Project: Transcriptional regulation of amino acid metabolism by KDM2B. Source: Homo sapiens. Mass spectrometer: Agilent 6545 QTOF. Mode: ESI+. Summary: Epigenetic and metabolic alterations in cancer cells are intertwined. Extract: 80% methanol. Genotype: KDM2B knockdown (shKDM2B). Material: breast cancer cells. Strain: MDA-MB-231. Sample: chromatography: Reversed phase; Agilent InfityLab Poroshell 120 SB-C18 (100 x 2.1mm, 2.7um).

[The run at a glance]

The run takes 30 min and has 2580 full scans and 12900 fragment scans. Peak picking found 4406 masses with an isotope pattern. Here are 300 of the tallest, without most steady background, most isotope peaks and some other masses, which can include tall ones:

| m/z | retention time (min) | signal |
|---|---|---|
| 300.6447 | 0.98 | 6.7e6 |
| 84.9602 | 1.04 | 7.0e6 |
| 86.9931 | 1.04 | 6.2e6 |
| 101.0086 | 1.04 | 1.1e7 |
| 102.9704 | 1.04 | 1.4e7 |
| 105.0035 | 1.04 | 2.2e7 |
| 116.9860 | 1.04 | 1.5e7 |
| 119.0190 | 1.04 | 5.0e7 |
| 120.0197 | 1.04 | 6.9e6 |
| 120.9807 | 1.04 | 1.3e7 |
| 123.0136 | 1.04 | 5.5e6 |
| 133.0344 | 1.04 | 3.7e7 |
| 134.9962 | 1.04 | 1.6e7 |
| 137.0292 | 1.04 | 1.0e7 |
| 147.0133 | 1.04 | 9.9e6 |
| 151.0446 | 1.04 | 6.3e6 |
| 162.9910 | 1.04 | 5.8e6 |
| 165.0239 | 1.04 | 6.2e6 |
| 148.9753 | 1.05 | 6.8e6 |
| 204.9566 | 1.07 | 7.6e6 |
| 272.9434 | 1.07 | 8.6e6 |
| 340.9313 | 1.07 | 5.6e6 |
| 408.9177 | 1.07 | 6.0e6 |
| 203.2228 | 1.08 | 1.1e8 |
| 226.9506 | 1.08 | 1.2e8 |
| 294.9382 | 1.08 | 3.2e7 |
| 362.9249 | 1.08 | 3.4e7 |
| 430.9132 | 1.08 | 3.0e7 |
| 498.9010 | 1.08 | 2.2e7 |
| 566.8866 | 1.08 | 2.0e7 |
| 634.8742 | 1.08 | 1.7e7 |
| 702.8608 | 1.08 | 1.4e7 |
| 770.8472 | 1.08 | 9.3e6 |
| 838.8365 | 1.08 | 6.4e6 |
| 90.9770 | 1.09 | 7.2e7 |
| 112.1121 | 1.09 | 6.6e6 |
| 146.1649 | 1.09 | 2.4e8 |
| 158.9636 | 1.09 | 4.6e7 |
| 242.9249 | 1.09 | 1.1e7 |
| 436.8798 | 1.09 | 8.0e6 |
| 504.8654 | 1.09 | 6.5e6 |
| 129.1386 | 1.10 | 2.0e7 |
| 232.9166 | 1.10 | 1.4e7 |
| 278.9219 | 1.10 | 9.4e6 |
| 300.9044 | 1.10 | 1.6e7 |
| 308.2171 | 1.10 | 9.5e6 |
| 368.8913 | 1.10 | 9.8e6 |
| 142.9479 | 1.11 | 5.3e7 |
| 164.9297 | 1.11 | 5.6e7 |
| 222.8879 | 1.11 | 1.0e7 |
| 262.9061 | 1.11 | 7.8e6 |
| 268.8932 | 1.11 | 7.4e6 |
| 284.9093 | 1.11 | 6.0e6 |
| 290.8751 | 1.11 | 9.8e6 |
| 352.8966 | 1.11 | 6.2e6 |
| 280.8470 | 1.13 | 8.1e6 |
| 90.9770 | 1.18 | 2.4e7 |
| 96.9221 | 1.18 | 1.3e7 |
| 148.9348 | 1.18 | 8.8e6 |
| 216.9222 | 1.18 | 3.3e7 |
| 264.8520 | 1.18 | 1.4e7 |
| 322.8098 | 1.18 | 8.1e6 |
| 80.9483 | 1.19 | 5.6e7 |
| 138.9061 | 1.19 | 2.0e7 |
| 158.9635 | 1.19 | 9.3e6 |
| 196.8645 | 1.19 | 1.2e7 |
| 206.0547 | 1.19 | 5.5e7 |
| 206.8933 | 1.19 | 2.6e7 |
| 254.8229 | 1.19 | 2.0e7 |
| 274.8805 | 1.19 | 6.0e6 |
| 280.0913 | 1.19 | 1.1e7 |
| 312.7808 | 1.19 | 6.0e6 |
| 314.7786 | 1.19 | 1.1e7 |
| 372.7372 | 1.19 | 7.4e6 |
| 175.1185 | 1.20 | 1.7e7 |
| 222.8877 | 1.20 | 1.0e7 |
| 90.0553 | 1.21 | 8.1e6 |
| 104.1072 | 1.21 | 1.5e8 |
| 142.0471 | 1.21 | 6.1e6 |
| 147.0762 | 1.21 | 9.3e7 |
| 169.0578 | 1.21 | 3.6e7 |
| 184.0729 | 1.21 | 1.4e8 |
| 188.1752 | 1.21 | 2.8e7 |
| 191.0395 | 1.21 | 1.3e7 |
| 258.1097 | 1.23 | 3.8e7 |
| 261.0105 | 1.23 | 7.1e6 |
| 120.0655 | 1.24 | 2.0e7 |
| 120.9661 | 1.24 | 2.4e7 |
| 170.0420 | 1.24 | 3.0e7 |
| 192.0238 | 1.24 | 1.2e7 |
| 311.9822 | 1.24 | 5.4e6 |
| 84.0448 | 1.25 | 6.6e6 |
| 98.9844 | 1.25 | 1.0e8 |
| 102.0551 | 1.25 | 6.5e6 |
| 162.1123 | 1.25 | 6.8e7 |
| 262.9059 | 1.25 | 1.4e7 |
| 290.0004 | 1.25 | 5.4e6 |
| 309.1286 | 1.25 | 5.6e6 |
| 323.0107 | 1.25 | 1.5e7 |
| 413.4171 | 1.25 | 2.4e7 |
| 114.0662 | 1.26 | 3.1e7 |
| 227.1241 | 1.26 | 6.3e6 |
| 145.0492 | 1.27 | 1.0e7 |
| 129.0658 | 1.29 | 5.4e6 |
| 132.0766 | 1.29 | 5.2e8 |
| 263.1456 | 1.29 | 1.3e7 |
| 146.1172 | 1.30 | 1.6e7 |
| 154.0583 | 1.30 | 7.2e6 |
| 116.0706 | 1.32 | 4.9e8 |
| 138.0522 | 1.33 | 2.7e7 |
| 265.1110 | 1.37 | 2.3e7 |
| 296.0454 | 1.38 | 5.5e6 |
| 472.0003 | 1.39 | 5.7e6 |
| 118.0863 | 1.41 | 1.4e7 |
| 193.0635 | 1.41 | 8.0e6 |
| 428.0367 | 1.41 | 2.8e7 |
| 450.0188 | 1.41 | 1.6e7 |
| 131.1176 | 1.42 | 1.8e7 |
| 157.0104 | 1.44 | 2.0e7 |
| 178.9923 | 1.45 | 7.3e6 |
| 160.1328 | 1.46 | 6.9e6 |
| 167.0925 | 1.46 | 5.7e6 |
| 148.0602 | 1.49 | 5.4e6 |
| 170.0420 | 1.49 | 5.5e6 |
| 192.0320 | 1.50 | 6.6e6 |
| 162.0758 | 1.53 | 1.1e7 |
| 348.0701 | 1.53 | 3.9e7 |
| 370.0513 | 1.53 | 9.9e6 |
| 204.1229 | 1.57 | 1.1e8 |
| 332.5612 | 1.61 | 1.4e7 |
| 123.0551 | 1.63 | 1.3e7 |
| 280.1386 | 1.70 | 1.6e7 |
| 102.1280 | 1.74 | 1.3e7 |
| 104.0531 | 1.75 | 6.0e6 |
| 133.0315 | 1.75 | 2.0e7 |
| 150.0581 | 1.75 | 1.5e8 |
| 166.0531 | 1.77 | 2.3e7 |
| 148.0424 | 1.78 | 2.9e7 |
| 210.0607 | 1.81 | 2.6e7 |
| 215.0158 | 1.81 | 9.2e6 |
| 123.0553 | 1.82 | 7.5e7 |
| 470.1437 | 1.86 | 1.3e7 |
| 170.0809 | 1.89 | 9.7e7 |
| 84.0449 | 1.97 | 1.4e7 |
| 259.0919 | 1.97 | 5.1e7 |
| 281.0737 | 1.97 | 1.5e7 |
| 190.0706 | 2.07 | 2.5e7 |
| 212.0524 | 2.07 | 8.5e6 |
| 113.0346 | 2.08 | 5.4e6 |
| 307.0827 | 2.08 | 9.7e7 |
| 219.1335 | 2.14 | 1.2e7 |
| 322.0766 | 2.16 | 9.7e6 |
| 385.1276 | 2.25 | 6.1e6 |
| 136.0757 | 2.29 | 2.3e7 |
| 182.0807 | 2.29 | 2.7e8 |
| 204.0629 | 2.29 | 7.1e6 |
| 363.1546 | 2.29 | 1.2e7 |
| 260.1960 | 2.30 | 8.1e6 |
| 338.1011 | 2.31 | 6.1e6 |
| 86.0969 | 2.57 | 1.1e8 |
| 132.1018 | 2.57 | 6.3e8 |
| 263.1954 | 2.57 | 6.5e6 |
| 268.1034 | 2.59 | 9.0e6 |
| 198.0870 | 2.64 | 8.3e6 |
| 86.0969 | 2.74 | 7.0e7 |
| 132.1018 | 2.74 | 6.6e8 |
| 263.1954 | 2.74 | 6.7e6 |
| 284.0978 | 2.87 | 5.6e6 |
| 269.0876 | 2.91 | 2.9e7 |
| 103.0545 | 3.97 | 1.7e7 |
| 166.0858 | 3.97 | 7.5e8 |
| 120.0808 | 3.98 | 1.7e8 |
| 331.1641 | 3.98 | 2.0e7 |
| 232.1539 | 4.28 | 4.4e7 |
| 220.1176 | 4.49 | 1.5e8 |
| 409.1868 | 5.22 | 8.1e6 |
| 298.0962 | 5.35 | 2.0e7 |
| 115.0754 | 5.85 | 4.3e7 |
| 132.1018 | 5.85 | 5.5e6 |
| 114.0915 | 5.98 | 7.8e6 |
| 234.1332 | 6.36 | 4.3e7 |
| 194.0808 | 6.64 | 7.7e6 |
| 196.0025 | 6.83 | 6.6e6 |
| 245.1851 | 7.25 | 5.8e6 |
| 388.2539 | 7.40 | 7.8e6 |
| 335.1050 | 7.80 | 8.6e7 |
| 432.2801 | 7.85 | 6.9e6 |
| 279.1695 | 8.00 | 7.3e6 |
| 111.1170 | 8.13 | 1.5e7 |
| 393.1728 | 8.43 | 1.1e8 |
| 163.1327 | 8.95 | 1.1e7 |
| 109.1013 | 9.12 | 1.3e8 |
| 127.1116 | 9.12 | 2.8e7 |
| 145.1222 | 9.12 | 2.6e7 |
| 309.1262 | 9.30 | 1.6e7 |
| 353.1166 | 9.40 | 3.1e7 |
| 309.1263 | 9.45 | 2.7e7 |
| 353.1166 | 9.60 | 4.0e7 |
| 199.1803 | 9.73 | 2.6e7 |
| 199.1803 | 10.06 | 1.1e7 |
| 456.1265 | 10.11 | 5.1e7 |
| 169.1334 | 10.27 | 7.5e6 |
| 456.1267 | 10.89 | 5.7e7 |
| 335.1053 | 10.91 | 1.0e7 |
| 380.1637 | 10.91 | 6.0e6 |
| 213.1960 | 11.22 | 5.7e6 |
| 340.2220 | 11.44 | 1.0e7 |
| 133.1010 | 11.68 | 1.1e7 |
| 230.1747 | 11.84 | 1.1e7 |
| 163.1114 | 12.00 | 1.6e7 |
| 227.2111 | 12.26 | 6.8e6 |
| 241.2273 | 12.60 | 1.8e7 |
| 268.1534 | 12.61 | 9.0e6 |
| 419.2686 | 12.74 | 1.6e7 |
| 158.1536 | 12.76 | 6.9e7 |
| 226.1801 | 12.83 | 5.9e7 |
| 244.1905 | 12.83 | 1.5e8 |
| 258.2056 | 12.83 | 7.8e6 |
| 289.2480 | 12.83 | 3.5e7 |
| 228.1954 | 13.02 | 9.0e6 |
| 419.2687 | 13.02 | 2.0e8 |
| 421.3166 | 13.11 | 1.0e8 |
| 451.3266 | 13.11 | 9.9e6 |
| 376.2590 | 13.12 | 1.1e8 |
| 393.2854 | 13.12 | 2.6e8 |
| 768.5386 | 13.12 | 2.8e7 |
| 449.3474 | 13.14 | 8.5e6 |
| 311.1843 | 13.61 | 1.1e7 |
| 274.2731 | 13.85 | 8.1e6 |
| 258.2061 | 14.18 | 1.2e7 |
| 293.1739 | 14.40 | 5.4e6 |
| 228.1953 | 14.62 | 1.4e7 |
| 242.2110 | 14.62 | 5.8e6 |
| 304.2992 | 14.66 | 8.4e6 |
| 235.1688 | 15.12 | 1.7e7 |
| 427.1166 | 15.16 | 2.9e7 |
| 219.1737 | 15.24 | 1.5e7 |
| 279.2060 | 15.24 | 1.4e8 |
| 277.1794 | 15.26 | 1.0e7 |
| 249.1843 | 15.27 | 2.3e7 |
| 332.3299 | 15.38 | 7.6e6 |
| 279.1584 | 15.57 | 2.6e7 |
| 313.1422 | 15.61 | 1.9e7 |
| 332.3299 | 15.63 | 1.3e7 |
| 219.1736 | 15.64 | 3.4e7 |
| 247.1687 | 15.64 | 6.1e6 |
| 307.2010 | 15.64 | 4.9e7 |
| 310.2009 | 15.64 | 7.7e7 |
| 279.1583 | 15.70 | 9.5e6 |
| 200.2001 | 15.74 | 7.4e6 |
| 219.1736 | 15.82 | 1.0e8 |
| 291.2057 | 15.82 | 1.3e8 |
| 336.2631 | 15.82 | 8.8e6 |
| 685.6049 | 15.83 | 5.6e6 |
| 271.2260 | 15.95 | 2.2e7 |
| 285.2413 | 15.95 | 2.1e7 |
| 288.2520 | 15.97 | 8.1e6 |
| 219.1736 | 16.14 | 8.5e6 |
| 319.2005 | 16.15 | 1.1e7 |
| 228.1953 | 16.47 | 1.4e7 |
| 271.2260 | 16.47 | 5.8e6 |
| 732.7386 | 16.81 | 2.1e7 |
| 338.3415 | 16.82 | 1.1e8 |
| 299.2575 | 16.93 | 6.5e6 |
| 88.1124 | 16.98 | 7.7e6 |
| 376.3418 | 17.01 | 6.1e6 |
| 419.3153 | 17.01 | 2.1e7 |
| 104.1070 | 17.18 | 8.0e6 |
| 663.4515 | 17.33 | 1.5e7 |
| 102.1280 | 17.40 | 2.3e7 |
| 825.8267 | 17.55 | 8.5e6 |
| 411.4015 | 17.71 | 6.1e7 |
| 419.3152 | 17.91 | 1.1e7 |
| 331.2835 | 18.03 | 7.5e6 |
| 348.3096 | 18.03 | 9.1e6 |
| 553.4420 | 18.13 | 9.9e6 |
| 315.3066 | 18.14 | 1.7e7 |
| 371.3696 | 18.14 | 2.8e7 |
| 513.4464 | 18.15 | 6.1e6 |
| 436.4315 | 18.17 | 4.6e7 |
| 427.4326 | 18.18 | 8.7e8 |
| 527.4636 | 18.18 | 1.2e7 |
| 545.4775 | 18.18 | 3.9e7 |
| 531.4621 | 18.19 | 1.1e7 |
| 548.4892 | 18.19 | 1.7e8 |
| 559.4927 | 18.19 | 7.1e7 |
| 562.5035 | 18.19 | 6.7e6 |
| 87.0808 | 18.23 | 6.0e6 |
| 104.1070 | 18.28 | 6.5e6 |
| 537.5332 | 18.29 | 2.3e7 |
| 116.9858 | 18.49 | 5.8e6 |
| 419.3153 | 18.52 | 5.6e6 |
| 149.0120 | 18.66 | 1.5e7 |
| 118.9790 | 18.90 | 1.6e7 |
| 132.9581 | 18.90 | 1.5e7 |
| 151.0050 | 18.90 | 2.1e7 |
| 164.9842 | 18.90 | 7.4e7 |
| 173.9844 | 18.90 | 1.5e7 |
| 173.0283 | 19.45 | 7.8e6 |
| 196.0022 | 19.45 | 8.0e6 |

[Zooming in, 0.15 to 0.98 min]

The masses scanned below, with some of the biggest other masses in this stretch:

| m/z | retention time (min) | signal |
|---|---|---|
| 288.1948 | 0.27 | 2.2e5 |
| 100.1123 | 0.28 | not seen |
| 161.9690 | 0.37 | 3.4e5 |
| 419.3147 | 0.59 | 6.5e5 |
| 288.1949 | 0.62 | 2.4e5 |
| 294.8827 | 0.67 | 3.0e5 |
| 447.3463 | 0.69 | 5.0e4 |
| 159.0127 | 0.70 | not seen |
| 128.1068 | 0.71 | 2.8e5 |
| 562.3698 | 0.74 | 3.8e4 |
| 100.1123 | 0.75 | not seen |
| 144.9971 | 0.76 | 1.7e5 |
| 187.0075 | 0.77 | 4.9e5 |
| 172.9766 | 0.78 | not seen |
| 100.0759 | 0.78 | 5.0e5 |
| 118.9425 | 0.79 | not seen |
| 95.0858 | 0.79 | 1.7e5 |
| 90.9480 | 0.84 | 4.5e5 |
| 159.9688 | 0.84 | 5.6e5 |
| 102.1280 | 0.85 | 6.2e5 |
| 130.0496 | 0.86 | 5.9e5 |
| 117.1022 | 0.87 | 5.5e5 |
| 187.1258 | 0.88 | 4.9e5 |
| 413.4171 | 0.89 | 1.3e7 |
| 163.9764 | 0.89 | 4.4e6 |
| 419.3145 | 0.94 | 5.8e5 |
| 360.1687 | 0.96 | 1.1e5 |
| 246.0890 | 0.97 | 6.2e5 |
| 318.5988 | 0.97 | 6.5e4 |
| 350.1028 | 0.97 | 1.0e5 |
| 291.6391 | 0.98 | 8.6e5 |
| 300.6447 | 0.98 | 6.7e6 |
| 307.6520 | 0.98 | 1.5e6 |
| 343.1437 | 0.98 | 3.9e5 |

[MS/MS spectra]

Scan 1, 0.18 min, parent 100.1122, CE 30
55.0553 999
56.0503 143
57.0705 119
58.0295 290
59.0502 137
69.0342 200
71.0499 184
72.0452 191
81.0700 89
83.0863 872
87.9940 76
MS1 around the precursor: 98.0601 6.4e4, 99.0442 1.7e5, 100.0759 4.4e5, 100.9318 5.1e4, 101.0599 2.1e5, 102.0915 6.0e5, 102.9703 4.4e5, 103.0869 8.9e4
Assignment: Ion C6H14N+, likely [M+H]+ of C6H13N; structure open. Estimated probability 0.95.
Candidates for C6H13N [M+H]+, with the chance of each:
- Cyclohexylamine, NC1CCCCC1 0.27
- none of these 0.73
Peak assignments:
- 55.0553 C4H7+
- 56.0503 C3H6N+
- 57.0705 C4H9+
- 83.0863 C6H11+

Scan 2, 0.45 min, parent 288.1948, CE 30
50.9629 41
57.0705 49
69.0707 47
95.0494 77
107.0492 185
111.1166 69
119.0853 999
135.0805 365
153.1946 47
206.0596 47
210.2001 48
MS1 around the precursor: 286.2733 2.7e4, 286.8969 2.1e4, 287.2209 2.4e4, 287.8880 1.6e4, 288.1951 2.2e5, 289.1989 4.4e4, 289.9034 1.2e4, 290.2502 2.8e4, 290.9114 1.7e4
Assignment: The ion is C18H26NO2+. Estimated probability 1.00. Class: Benzene and substituted derivatives.
Peak assignments:
- 57.0705 C4H9+
- 69.0707 C5H9+
- 95.0494 C6H7O+
- 107.0492 C7H7O+
- 111.1166 C8H15+
- 119.0853 C9H11+
- 135.0805 C9H11O+

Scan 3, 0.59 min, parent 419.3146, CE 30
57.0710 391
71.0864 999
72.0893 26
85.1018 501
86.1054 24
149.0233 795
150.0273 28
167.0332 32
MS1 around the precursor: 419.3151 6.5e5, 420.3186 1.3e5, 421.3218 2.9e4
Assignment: Formula only (level 4): C26H42O4, [M+H]+.
Peak assignments:
- 57.0710 C4H9+
- 71.0864 C5H11+
- 85.1018 C6H13+
- 149.0233 C8H5O3+

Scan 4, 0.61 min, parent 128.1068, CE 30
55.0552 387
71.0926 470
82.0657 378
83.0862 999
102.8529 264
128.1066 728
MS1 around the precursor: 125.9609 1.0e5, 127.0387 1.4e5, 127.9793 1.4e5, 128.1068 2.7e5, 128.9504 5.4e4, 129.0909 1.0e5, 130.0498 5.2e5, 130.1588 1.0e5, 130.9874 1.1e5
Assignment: The ion is C7H14NO+. Estimated probability 1.00.
Candidates for C7H13NO [M+H]+, with the chance of each:
- N-Cyclohexylformamide, O=CNC1CCCCC1 0.08
- 2-hydroxy-4-methylhexanenitrile, CCC(C)CC(O)C#N 0.06
- none of these 0.86
Peak assignments:
- 55.0552 C4H7+
- 82.0657 C5H8N+
- 83.0862 C6H11+
- 128.1066 C7H14NO+ (precursor)

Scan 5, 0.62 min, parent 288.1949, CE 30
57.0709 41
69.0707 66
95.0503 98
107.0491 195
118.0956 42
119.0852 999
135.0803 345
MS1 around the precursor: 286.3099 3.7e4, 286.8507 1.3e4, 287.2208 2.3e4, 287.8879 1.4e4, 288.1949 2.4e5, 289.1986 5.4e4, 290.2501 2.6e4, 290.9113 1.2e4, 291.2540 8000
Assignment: Ion C18H26NO2+, likely [M+NH4]+ of C18H22O2; structure open. Estimated probability 0.97.
Candidates for C18H22O2 [M+NH4]+, with the chance of each:
- Dicumyl peroxide, CC(C)(OOC(C)(C)c1ccccc1)c1ccccc1 0.10
- none of these 0.90
Peak assignments:
- 57.0709 C4H9+
- 69.0707 C5H9+
- 95.0503 C6H7O+
- 107.0491 C7H7O+
- 119.0852 C9H11+
- 135.0803 C9H11O+

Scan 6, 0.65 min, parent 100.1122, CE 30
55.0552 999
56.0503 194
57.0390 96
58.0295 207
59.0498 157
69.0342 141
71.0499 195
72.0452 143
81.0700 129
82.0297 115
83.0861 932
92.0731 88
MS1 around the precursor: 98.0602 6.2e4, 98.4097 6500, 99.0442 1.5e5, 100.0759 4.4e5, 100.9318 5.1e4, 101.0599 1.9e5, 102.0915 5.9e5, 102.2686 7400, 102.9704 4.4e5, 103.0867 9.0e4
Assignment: Ion C6H14N+, likely [M+H]+ of C6H13N; structure open. Estimated probability 0.95.
Candidates for C6H13N [M+H]+, with the chance of each:
- Cyclohexylamine, NC1CCCCC1 0.27
- none of these 0.73
Peak assignments:
- 55.0552 C4H7+
- 56.0503 C3H6N+
- 83.0861 C6H11+

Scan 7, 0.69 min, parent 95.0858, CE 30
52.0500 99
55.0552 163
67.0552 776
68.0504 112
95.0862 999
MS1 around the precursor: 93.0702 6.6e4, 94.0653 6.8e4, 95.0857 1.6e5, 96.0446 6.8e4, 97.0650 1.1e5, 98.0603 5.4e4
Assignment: The ion is C7H11+. Estimated probability 0.99.
Peak assignments:
- 55.0552 C4H7+
- 67.0552 C5H7+
- 95.0862 C7H11+ (precursor)

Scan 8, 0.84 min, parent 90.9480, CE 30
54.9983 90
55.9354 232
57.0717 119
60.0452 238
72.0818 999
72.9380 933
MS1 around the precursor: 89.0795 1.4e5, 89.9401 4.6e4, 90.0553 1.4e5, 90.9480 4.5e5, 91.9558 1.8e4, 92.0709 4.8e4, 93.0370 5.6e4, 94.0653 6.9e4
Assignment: Mass differences fit H2O to 72.9380. Formula: undetermined. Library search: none.

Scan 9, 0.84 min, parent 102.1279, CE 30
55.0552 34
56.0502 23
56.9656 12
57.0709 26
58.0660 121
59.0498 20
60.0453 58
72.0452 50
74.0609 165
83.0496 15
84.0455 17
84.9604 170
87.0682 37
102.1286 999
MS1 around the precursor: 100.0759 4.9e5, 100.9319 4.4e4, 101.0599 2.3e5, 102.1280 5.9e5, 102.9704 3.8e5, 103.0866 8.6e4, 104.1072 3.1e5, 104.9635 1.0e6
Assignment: The ion is C6H16N+. A better scan would help confirm this.

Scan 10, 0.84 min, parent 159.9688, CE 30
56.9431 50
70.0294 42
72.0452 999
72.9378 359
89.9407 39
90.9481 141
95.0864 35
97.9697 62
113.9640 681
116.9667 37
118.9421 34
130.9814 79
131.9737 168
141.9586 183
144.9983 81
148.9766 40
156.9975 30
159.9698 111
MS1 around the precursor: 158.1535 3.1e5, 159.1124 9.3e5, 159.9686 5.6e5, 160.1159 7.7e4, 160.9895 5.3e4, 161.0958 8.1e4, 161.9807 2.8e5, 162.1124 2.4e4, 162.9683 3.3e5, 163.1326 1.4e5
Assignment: Reads as inorganic or metal-containing ion. A better scan would help confirm this. Estimated probability 0.78.

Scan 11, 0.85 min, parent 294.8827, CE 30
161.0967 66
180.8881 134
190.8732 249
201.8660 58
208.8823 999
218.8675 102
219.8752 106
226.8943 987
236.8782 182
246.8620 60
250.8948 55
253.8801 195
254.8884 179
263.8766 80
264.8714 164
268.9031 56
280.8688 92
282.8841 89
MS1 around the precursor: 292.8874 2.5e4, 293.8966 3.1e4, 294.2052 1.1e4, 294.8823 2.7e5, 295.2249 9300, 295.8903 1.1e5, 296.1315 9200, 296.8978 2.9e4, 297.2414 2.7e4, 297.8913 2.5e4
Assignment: Reads as inorganic or metal-containing ion. Estimated probability 0.80.

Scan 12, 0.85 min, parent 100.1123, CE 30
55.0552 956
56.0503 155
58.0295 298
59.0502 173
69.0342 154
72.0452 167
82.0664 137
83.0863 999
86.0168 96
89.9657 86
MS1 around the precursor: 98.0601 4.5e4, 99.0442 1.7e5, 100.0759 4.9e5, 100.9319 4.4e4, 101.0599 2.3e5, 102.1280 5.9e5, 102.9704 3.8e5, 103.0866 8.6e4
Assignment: Ion C6H14N+, likely [M+H]+ of C6H13N; structure open. Estimated probability 0.94.
Candidates for C6H13N [M+H]+, with the chance of each:
- Cyclohexylamine, NC1CCCCC1 0.27
- none of these 0.73
Peak assignments:
- 55.0552 C4H7+
- 56.0503 C3H6N+
- 83.0863 C6H11+

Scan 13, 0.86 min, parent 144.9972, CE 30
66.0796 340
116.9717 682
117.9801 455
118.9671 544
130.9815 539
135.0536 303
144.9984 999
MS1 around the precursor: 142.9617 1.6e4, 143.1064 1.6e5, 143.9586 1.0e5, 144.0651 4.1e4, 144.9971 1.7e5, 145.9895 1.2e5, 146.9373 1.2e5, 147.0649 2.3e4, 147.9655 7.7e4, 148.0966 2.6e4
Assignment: Reads as inorganic or metal-containing ion. Estimated probability 0.80.

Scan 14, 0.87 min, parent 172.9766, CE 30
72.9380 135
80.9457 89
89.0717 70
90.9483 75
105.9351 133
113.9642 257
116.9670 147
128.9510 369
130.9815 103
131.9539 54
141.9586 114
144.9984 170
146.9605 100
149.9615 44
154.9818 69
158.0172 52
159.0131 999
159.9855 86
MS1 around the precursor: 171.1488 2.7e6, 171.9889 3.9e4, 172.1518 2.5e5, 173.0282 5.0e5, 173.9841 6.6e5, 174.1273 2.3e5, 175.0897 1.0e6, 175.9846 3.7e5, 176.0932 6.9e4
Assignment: Reads as inorganic or metal-containing ion. Estimated probability 0.80.

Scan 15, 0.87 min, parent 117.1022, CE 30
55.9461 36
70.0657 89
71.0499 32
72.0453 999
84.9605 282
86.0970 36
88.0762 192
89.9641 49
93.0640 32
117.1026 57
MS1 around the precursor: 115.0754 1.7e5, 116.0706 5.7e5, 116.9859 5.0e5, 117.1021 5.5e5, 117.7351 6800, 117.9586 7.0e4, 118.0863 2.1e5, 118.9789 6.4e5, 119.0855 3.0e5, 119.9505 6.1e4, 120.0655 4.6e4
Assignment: Ion C5H13N2O+, likely [M+H]+ of C5H12N2O; structure open. Estimated probability 0.90.
Candidates for C5H12N2O [M+H]+, with the chance of each:
- Tetramethylurea, CN(C)C(=O)N(C)C 0.33
- 3-amino-N,N-dimethylpropanamide, CN(C)C(=O)CCN 0.03
- none of these 0.64
Peak assignments:
- 70.0657 C4H8N+
- 72.0453 C3H6NO+
- 88.0762 C4H10NO+
- 117.1026 C5H13N2O+ (precursor)

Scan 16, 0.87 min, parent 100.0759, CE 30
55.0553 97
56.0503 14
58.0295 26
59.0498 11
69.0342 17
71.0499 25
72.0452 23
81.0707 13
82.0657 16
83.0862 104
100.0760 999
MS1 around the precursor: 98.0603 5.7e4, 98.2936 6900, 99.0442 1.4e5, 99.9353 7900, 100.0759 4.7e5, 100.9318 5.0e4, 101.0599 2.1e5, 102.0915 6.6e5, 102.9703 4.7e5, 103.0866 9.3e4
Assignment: Tentative composition C5H10NO+. Estimated probability 0.85.
Peak assignments:
- 55.0553 C4H7+
- 56.0503 C3H6N+
- 58.0295 C2H4NO+
- 59.0498 C3H7O+
- 69.0342 C4H5O+
- 71.0499 C4H7O+
- 72.0452 C3H6NO+
- 82.0657 C5H8N+
- 100.0760 C5H10NO+ (precursor)

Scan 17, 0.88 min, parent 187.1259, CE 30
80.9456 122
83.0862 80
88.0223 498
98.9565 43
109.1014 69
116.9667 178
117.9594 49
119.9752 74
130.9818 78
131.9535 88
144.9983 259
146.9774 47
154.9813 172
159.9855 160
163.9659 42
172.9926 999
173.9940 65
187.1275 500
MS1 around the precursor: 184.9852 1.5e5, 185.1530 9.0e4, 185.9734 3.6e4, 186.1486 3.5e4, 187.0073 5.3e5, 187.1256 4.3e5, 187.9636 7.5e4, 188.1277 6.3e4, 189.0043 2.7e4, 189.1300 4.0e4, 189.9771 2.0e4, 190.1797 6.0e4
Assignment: Ion C9H19N2S+, likely [M+H]+ of C9H18N2S; structure open. Much of the strong signal is not assigned to this ion. The spectrum may be mixed.

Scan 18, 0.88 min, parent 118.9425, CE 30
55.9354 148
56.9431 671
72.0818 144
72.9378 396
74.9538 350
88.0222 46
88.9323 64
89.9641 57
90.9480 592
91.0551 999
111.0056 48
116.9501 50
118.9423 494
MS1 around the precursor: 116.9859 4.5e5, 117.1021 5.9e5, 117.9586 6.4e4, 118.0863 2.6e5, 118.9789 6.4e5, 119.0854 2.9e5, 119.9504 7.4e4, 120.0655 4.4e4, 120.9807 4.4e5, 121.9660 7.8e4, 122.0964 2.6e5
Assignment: Probably not a sample metabolite as such: iron adduct ion, FeCH3O3+. Estimated probability 0.97.

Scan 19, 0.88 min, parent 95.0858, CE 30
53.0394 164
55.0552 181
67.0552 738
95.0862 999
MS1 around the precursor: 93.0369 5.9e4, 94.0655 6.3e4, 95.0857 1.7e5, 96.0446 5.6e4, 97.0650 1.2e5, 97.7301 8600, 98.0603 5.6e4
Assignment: The ion is C7H11+. Estimated probability 1.00.
Peak assignments:
- 53.0394 C4H5+
- 55.0552 C4H7+
- 67.0552 C5H7+
- 95.0862 C7H11+ (precursor)

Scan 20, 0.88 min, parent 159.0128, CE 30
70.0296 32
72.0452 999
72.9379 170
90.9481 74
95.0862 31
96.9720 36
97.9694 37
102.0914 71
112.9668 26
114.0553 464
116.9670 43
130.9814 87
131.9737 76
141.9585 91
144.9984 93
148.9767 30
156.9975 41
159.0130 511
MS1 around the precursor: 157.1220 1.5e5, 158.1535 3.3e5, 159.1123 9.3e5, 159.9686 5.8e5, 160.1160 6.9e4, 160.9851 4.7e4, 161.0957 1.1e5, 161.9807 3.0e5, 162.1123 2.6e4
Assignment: Reads as inorganic or metal-containing ion. A better scan would help confirm this. Estimated probability 0.78.

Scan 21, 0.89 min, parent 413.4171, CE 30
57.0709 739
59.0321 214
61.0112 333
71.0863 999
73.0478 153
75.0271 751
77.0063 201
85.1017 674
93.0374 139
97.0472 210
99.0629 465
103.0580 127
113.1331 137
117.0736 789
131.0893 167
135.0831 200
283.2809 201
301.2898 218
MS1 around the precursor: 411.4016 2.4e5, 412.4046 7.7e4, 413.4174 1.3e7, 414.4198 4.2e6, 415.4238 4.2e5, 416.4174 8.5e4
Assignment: By mass alone: 113.1331 C8H17+, 85.1017 C6H13+, 71.0863 C5H11+. Formula: undetermined. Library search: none.

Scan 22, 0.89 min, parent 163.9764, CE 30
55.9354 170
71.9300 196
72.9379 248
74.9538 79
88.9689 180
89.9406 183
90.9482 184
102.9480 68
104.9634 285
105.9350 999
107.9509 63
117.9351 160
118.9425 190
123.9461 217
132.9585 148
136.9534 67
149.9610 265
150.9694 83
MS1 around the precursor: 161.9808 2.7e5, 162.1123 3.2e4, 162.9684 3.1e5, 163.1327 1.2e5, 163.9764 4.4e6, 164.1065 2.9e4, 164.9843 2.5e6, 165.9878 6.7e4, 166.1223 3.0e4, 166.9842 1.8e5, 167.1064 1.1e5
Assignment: Reads as inorganic or metal-containing ion. Estimated probability 0.80.

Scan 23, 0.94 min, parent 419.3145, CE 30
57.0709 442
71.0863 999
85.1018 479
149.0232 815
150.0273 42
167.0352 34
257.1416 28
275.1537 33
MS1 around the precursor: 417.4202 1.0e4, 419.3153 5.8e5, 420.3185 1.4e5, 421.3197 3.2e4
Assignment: By mass alone: 85.1018 C6H13+, 71.0863 C5H11+. Formula: undetermined. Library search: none.

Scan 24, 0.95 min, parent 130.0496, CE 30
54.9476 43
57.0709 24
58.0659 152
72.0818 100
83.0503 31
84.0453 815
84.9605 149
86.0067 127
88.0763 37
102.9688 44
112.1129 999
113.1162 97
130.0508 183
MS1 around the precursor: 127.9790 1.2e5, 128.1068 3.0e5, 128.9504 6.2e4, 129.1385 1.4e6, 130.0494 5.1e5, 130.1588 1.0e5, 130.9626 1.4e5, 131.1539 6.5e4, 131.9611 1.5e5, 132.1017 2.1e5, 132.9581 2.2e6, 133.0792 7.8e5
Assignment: Ion C5H8NO3+, likely [M+H]+ of C5H7NO3; structure open.

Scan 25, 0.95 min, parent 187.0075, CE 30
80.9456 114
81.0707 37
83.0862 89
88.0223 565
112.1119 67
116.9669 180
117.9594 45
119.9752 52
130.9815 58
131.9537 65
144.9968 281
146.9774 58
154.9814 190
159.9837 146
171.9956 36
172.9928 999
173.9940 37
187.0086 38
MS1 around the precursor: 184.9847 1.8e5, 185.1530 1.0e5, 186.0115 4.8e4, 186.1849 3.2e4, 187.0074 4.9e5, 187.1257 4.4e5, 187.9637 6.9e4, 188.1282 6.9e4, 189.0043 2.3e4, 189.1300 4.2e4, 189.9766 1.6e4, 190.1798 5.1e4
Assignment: Mass differences fit CH4O to 154.9814, C2H2O to 144.9968. Formula: undetermined. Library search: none.

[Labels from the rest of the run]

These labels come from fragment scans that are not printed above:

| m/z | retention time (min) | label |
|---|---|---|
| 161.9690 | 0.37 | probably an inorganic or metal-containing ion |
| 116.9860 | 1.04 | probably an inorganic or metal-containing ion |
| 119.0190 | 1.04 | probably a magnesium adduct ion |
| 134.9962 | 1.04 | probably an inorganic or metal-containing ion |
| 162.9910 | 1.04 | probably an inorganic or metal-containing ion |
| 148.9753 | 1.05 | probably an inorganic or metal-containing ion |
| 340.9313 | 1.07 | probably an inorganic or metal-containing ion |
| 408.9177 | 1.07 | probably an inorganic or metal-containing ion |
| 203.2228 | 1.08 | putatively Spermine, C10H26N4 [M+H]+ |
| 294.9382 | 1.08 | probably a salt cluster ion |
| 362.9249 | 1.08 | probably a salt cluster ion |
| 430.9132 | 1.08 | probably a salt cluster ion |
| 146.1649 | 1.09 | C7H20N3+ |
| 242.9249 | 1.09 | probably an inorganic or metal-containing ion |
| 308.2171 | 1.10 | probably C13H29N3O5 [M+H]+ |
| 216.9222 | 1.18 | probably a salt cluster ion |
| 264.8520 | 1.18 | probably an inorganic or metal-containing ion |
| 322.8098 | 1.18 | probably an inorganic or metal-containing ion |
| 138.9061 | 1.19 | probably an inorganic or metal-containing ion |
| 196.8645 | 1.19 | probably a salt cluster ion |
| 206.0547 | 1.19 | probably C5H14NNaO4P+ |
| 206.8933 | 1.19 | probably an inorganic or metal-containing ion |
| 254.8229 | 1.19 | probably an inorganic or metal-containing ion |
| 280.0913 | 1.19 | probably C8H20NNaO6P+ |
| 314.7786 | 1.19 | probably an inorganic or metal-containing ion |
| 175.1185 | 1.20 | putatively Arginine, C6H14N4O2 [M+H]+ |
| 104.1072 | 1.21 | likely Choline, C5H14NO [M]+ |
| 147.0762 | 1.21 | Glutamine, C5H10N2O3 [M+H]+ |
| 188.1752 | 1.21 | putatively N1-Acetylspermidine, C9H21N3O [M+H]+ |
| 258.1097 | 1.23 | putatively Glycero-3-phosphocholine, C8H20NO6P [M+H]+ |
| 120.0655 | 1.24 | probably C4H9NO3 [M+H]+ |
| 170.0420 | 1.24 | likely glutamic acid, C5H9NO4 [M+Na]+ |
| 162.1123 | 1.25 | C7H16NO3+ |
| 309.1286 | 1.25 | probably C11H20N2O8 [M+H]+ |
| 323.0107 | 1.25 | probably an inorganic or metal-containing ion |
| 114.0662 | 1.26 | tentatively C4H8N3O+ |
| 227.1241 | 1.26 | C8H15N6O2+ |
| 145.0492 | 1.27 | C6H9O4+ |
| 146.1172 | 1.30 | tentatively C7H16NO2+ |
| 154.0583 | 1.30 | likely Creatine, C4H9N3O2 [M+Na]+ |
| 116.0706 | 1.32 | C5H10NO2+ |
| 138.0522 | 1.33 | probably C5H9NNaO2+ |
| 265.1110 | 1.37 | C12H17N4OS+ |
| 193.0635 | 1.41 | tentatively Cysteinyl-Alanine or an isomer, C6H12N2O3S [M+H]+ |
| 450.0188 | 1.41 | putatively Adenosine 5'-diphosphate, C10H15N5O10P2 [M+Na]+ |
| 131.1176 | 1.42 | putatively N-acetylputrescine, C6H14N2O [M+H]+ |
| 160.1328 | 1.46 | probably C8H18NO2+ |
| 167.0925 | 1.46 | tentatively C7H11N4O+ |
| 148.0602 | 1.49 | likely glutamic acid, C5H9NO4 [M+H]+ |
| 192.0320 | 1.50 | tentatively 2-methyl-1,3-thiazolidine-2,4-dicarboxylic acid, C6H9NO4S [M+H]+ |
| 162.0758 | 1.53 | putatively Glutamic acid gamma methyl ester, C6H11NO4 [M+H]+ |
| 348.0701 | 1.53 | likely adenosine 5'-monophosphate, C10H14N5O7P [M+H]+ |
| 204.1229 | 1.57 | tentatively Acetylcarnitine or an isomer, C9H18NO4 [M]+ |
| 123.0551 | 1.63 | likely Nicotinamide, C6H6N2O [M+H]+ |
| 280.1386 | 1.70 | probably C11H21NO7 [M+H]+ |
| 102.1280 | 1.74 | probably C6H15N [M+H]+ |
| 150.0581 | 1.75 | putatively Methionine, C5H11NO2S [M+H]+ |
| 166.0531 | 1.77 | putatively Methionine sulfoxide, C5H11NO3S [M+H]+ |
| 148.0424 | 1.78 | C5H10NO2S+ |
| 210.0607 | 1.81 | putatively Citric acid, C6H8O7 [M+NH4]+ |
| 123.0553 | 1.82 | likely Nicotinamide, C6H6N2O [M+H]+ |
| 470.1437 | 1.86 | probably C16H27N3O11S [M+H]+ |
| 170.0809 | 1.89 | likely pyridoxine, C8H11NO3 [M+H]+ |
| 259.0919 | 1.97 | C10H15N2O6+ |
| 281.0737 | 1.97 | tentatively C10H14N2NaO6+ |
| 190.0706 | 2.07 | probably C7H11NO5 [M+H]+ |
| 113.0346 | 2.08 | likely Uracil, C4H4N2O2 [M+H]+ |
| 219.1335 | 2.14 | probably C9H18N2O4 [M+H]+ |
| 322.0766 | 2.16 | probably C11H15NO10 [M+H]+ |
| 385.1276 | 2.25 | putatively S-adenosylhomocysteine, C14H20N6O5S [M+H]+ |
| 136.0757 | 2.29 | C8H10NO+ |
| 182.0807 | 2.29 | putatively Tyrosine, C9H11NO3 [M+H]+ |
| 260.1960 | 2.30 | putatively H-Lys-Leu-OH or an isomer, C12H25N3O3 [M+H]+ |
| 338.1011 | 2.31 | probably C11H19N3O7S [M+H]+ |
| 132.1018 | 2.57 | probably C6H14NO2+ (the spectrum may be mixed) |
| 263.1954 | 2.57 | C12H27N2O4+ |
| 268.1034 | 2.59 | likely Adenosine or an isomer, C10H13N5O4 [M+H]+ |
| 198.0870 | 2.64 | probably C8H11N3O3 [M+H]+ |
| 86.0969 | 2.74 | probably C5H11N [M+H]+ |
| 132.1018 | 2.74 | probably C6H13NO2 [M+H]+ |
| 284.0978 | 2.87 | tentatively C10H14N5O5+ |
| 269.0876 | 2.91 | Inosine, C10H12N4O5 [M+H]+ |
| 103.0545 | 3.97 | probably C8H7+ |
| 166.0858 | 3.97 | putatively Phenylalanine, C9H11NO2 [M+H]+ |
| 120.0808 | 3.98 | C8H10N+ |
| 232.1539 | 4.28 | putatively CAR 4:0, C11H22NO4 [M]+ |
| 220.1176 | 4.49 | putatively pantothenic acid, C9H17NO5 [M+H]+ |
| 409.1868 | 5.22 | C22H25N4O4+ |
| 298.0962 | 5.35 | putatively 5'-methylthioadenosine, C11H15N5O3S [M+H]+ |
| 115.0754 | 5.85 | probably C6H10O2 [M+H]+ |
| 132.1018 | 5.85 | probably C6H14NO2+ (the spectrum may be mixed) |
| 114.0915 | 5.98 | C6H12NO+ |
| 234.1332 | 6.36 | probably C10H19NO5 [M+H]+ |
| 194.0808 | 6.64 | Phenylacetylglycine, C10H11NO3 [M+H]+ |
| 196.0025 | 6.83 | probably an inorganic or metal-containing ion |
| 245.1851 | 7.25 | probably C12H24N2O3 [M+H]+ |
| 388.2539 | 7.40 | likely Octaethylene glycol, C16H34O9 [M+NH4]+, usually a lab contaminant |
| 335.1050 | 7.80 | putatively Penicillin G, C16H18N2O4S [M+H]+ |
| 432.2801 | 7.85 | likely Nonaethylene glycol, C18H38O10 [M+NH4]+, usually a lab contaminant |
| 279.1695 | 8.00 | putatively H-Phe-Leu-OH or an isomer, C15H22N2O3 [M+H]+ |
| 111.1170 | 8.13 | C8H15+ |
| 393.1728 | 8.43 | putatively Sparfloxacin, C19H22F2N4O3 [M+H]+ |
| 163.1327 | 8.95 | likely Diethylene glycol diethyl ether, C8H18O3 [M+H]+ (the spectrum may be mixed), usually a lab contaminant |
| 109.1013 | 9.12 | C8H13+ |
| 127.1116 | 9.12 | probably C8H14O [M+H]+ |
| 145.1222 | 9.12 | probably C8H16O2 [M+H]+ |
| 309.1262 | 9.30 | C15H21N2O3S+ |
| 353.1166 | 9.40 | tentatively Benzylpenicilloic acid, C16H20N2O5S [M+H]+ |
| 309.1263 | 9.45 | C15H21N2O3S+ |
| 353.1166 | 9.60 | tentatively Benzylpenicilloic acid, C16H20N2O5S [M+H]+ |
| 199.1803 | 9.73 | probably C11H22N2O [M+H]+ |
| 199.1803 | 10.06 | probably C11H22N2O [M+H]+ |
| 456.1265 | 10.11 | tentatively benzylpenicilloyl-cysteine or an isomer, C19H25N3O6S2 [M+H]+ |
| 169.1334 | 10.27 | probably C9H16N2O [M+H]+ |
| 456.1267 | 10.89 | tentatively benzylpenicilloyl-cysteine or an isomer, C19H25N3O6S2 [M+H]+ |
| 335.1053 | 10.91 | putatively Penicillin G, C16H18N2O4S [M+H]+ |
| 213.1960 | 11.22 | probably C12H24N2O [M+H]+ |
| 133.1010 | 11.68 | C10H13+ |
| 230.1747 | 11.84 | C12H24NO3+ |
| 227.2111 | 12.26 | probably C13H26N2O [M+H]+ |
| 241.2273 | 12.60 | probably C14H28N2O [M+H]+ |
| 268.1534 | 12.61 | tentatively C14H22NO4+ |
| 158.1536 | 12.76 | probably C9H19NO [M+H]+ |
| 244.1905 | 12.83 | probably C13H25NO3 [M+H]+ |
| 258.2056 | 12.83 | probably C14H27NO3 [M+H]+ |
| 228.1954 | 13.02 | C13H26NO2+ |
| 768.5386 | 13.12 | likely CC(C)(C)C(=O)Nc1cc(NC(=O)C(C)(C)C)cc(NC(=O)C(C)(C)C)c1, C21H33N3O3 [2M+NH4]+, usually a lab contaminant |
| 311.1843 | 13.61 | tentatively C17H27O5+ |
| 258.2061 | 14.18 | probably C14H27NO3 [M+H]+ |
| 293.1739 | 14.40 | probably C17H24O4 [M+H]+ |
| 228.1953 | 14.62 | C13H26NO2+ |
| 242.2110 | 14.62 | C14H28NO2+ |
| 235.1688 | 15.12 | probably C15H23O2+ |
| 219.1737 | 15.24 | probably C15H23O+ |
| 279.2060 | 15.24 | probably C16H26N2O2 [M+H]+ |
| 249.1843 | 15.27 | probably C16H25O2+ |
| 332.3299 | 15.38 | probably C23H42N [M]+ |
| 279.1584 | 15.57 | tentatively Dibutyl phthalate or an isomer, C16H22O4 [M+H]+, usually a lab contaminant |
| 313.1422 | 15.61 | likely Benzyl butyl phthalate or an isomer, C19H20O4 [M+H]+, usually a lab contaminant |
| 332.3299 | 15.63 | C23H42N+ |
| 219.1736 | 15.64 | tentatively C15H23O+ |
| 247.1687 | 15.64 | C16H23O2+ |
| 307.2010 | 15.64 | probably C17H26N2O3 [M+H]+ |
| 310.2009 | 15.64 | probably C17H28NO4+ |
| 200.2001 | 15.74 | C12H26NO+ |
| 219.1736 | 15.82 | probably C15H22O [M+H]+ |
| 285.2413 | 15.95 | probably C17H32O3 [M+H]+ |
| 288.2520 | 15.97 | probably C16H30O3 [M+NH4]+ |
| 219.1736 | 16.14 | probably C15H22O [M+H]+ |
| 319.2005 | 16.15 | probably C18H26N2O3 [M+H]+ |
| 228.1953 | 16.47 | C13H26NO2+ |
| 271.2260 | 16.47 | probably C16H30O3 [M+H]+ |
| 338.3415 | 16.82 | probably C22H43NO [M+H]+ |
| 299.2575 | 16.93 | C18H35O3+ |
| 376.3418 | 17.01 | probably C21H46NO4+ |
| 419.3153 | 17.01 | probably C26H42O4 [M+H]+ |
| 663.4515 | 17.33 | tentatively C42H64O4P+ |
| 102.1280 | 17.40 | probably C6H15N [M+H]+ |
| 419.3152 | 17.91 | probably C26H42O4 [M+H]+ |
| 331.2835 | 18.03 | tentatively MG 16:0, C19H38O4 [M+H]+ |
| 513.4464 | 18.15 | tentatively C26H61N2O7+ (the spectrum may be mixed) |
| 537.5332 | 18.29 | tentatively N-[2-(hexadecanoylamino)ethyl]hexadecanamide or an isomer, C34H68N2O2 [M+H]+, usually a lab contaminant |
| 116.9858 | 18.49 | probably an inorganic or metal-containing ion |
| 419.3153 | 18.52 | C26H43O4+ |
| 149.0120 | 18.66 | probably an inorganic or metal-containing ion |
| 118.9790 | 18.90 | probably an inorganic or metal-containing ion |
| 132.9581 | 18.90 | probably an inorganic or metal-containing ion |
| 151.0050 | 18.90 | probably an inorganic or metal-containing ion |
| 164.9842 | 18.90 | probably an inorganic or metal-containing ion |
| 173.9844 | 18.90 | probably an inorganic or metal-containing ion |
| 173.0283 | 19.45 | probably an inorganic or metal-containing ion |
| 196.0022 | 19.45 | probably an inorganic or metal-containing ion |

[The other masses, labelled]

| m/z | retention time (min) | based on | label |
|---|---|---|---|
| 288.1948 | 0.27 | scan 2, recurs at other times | C18H26NO2+ (perhaps background, or a peak's tail) |
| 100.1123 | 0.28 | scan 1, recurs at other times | probably C6H13N [M+H]+ (not in the survey scan, so doubtful) (perhaps background, or a peak's tail) |
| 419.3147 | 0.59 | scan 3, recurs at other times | probably C26H42O4 [M+H]+ (perhaps background, or a peak's tail) |
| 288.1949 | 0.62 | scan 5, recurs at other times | probably C18H22O2 [M+NH4]+ (perhaps background, or a peak's tail) |
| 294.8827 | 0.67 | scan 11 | probably an inorganic or metal-containing ion |
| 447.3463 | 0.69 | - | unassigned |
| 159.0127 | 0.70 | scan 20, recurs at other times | probably an inorganic or metal-containing ion (not in the survey scan, so doubtful) (perhaps background, or a peak's tail) |
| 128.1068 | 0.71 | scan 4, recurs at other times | C7H14NO+ (perhaps background, or a peak's tail) |
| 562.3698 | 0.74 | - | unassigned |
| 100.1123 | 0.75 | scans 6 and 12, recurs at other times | probably C6H13N [M+H]+ (not in the survey scan, so doubtful) (perhaps background, or a peak's tail) |
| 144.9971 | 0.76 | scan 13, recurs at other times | probably an inorganic or metal-containing ion (perhaps background, or a peak's tail) |
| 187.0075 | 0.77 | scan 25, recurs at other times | unassigned (perhaps background, or a peak's tail) |
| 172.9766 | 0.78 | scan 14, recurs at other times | probably an inorganic or metal-containing ion (not in the survey scan, so doubtful) (perhaps background, or a peak's tail) |
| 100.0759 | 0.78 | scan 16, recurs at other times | tentatively C5H10NO+ (perhaps background, or a peak's tail) |
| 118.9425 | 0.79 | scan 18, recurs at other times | probably an iron adduct ion (not in the survey scan, so doubtful) (perhaps background, or a peak's tail) |
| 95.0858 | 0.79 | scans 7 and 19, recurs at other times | C7H11+ (perhaps background, or a peak's tail) |
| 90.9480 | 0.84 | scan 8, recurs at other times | unassigned (perhaps background, or a peak's tail) |
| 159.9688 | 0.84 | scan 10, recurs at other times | probably an inorganic or metal-containing ion (perhaps background, or a peak's tail) |
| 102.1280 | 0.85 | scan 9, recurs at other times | probably C6H16N+ (perhaps background, or a peak's tail) |
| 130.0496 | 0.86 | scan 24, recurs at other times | probably C5H7NO3 [M+H]+ (perhaps background, or a peak's tail) |
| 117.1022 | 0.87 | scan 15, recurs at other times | probably C5H12N2O [M+H]+ (perhaps background, or a peak's tail) |
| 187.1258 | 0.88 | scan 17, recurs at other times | probably C9H18N2S [M+H]+ (the spectrum may be mixed) (perhaps background, or a peak's tail) |
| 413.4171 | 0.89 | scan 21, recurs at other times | unassigned (perhaps background, or a peak's tail) |
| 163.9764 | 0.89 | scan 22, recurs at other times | probably an inorganic or metal-containing ion (perhaps background, or a peak's tail) |
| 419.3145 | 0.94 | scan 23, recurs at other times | unassigned (perhaps background, or a peak's tail) |
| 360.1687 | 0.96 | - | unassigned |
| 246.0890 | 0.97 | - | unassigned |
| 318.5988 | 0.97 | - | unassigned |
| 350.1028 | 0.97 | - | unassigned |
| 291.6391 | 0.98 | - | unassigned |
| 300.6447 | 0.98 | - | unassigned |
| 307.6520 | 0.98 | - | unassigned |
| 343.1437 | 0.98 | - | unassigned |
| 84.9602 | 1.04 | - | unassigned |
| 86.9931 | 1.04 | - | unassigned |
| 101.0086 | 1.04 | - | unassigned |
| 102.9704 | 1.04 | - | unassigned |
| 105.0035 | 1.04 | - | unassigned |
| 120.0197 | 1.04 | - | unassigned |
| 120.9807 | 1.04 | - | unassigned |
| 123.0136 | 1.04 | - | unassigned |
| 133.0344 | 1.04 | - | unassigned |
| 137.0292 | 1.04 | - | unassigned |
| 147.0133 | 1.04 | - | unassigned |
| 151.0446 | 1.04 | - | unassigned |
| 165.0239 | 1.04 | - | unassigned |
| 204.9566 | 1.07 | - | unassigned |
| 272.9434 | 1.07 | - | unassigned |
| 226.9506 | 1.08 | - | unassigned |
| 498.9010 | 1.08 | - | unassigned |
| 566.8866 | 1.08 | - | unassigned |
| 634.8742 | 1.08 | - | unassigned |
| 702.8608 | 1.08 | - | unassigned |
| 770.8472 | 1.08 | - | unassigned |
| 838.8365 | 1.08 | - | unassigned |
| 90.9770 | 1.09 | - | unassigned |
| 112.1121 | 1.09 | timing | probably [M+H-NH3]+ of the molecule that gives 146.1649 (C7H16N2) |
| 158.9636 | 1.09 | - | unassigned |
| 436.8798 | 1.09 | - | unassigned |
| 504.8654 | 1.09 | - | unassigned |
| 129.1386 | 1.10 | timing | probably [M+H]+ of the molecule that gives 146.1649 (C7H16N2) |
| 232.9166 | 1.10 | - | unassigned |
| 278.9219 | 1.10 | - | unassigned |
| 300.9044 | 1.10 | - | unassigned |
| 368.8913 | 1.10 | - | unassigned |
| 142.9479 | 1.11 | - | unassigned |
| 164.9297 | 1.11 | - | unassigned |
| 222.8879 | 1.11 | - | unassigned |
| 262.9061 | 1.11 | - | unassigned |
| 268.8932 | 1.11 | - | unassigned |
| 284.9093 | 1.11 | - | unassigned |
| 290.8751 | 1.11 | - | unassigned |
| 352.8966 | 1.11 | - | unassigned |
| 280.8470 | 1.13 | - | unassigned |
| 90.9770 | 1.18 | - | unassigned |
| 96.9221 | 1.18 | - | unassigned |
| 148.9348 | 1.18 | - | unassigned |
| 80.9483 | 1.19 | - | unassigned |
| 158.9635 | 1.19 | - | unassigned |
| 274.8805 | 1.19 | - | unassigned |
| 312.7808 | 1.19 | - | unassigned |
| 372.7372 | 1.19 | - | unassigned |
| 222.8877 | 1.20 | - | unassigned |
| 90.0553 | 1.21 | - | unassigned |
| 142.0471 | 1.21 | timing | probably [M+Na]+ of the molecule that gives 120.0655 (C4H9NO3) |
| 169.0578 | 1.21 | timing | probably [M+Na]+ of the molecule that gives 147.0762 (Glutamine) |
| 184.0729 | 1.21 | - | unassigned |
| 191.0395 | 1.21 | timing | probably [M+2Na-H]+ of the molecule that gives 147.0762 (Glutamine) |
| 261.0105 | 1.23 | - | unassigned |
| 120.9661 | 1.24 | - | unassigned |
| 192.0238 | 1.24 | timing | probably [M+2Na-H]+ of the molecule that gives 170.0420 (likely glutamic acid) |
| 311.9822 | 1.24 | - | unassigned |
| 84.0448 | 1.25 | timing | probably [M+H-2H2O]+ of the molecule that gives 120.0655 (C4H9NO3) |
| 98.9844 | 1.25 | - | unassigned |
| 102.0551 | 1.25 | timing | probably [M+H-H2O]+ of the molecule that gives 120.0655 (C4H9NO3) |
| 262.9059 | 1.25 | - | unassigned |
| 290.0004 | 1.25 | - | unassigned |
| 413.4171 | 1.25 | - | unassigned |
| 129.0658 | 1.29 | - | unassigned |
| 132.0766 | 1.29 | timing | probably [M+H]+ of the molecule that gives 154.0583 (likely Creatine) |
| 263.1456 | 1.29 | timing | probably [2M+H]+ of the molecule that gives 154.0583 (likely Creatine) |
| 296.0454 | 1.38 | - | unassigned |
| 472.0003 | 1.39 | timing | probably [M+2Na-H]+ of the molecule that gives 450.0188 (putatively Adenosine 5'-diphosphate) |
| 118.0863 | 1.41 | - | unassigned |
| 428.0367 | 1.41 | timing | probably [M+H]+ of the molecule that gives 450.0188 (putatively Adenosine 5'-diphosphate) |
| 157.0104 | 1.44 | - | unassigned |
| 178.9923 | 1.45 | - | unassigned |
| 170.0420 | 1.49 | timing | probably [M+Na]+ of the molecule that gives 148.0602 (likely glutamic acid) |
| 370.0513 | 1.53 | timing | probably [M+Na]+ of the molecule that gives 348.0701 (likely adenosine 5'-monophosphate) |
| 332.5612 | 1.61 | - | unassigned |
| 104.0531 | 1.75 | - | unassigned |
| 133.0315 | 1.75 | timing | probably [M+H-NH3]+ of the molecule that gives 150.0581 (putatively Methionine) |
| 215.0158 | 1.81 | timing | probably [M+Na]+ of the molecule that gives 210.0607 (putatively Citric acid) |
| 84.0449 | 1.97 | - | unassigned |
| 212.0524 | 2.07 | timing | probably [M+Na]+ of the molecule that gives 190.0706 (C7H11NO5) |
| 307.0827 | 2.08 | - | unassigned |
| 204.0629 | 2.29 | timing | probably [M+Na]+ of the molecule that gives 182.0807 (putatively Tyrosine) |
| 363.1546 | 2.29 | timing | probably [2M+H]+ of the molecule that gives 182.0807 (putatively Tyrosine) |
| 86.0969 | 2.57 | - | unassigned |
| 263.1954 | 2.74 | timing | probably [2M+H]+ of the molecule that gives 132.1018 (C6H13NO2) |
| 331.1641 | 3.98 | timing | probably [2M+H]+ of the molecule that gives 166.0858 (putatively Phenylalanine) |
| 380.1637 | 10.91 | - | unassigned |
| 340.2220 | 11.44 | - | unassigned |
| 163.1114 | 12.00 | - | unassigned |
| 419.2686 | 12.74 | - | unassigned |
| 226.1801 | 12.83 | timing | probably [M+H-H2O]+ of the molecule that gives 244.1905 (C13H25NO3) |
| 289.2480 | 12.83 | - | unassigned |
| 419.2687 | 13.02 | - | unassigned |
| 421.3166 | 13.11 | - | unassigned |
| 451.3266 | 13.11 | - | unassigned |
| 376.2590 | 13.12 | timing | probably [M+H]+ of the molecule that gives 768.5386 (C21H33N3O3), usually a lab contaminant |
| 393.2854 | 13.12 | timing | probably [M+NH4]+ of the molecule that gives 768.5386 (C21H33N3O3), usually a lab contaminant |
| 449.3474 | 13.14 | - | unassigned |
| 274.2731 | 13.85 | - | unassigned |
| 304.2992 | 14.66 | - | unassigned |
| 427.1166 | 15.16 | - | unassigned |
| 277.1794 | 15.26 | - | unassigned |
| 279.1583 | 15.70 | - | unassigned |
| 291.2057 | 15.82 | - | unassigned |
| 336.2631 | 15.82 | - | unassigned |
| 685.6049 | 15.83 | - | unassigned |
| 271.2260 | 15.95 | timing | probably [M+H]+ of the molecule that gives 288.2520 (C16H30O3) |
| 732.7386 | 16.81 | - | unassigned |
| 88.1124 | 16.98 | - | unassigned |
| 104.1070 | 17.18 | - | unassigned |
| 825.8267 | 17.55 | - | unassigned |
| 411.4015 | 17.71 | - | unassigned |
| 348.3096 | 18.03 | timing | probably [M+NH4]+ of the molecule that gives 331.2835 (tentatively MG 16:0) |
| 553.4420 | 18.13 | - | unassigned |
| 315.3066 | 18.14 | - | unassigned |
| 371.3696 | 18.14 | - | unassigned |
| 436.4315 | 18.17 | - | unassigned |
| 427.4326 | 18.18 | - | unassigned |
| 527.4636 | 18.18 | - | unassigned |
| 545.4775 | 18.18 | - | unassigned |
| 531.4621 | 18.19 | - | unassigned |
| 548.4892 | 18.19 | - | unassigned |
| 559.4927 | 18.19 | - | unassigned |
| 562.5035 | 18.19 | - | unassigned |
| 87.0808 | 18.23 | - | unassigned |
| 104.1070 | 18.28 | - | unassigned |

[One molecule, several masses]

- At 1.09 min, 3 masses probably come from one molecule, C7H16N2: 146.1649 [M+NH4]+, 129.1386 [M+H]+ and 112.1121 [M+H-NH3]+.
- At 1.21 min, 3 masses probably come from one molecule, Glutamine (C5H10N2O3): 147.0762 [M+H]+, 169.0578 [M+Na]+ and 191.0395 [M+2Na-H]+.
- At 1.24 min, 2 masses probably come from one molecule, likely glutamic acid (C5H9NO4): 170.0420 [M+Na]+ and 192.0238 [M+2Na-H]+.
- At 1.24 min, 4 masses probably come from one molecule, C4H9NO3: 120.0655 [M+H]+, 142.0471 [M+Na]+, 102.0551 [M+H-H2O]+ and 84.0448 [M+H-2H2O]+.
- At 1.30 min, 3 masses probably come from one molecule, likely Creatine (C4H9N3O2): 154.0583 [M+Na]+, 132.0766 [M+H]+ and 263.1456 [2M+H]+.
- At 1.41 min, 3 masses probably come from one molecule, putatively Adenosine 5'-diphosphate (C10H15N5O10P2): 450.0188 [M+Na]+, 428.0367 [M+H]+ and 472.0003 [M+2Na-H]+.
- At 1.49 min, 2 masses probably come from one molecule, likely glutamic acid (C5H9NO4): 148.0602 [M+H]+ and 170.0420 [M+Na]+.
- At 1.53 min, 2 masses probably come from one molecule, likely adenosine 5'-monophosphate (C10H14N5O7P): 348.0701 [M+H]+ and 370.0513 [M+Na]+.
- At 1.75 min, 2 masses probably come from one molecule, putatively Methionine (C5H11NO2S): 150.0581 [M+H]+ and 133.0315 [M+H-NH3]+.
- At 1.81 min, 2 masses probably come from one molecule, putatively Citric acid (C6H8O7): 210.0607 [M+NH4]+ and 215.0158 [M+Na]+.
- At 2.07 min, 2 masses probably come from one molecule, C7H11NO5: 190.0706 [M+H]+ and 212.0524 [M+Na]+.
- At 2.29 min, 3 masses probably come from one molecule, putatively Tyrosine (C9H11NO3): 182.0807 [M+H]+, 204.0629 [M+Na]+ and 363.1546 [2M+H]+.
- At 2.74 min, 2 masses probably come from one molecule, C6H13NO2: 132.1018 [M+H]+ and 263.1954 [2M+H]+.
- At 3.97 min, 2 masses probably come from one molecule, putatively Phenylalanine (C9H11NO2): 166.0858 [M+H]+ and 331.1641 [2M+H]+.
- At 12.83 min, 2 masses probably come from one molecule, C13H25NO3: 244.1905 [M+H]+ and 226.1801 [M+H-H2O]+.
- At 13.12 min, 3 masses probably come from one molecule, likely CC(C)(C)C(=O)Nc1cc(NC(=O)C(C)(C)C)cc(NC(=O)C(C)(C)C)c1 (C21H33N3O3), usually a lab contaminant: 768.5386 [2M+NH4]+, 376.2590 [M+H]+ and 393.2854 [M+NH4]+.
- At 15.97 min, 2 masses probably come from one molecule, C16H30O3: 288.2520 [M+NH4]+ and 271.2260 [M+H]+.
- At 18.03 min, 2 masses probably come from one molecule, tentatively MG 16:0 (C19H38O4): 331.2835 [M+H]+ and 348.3096 [M+NH4]+.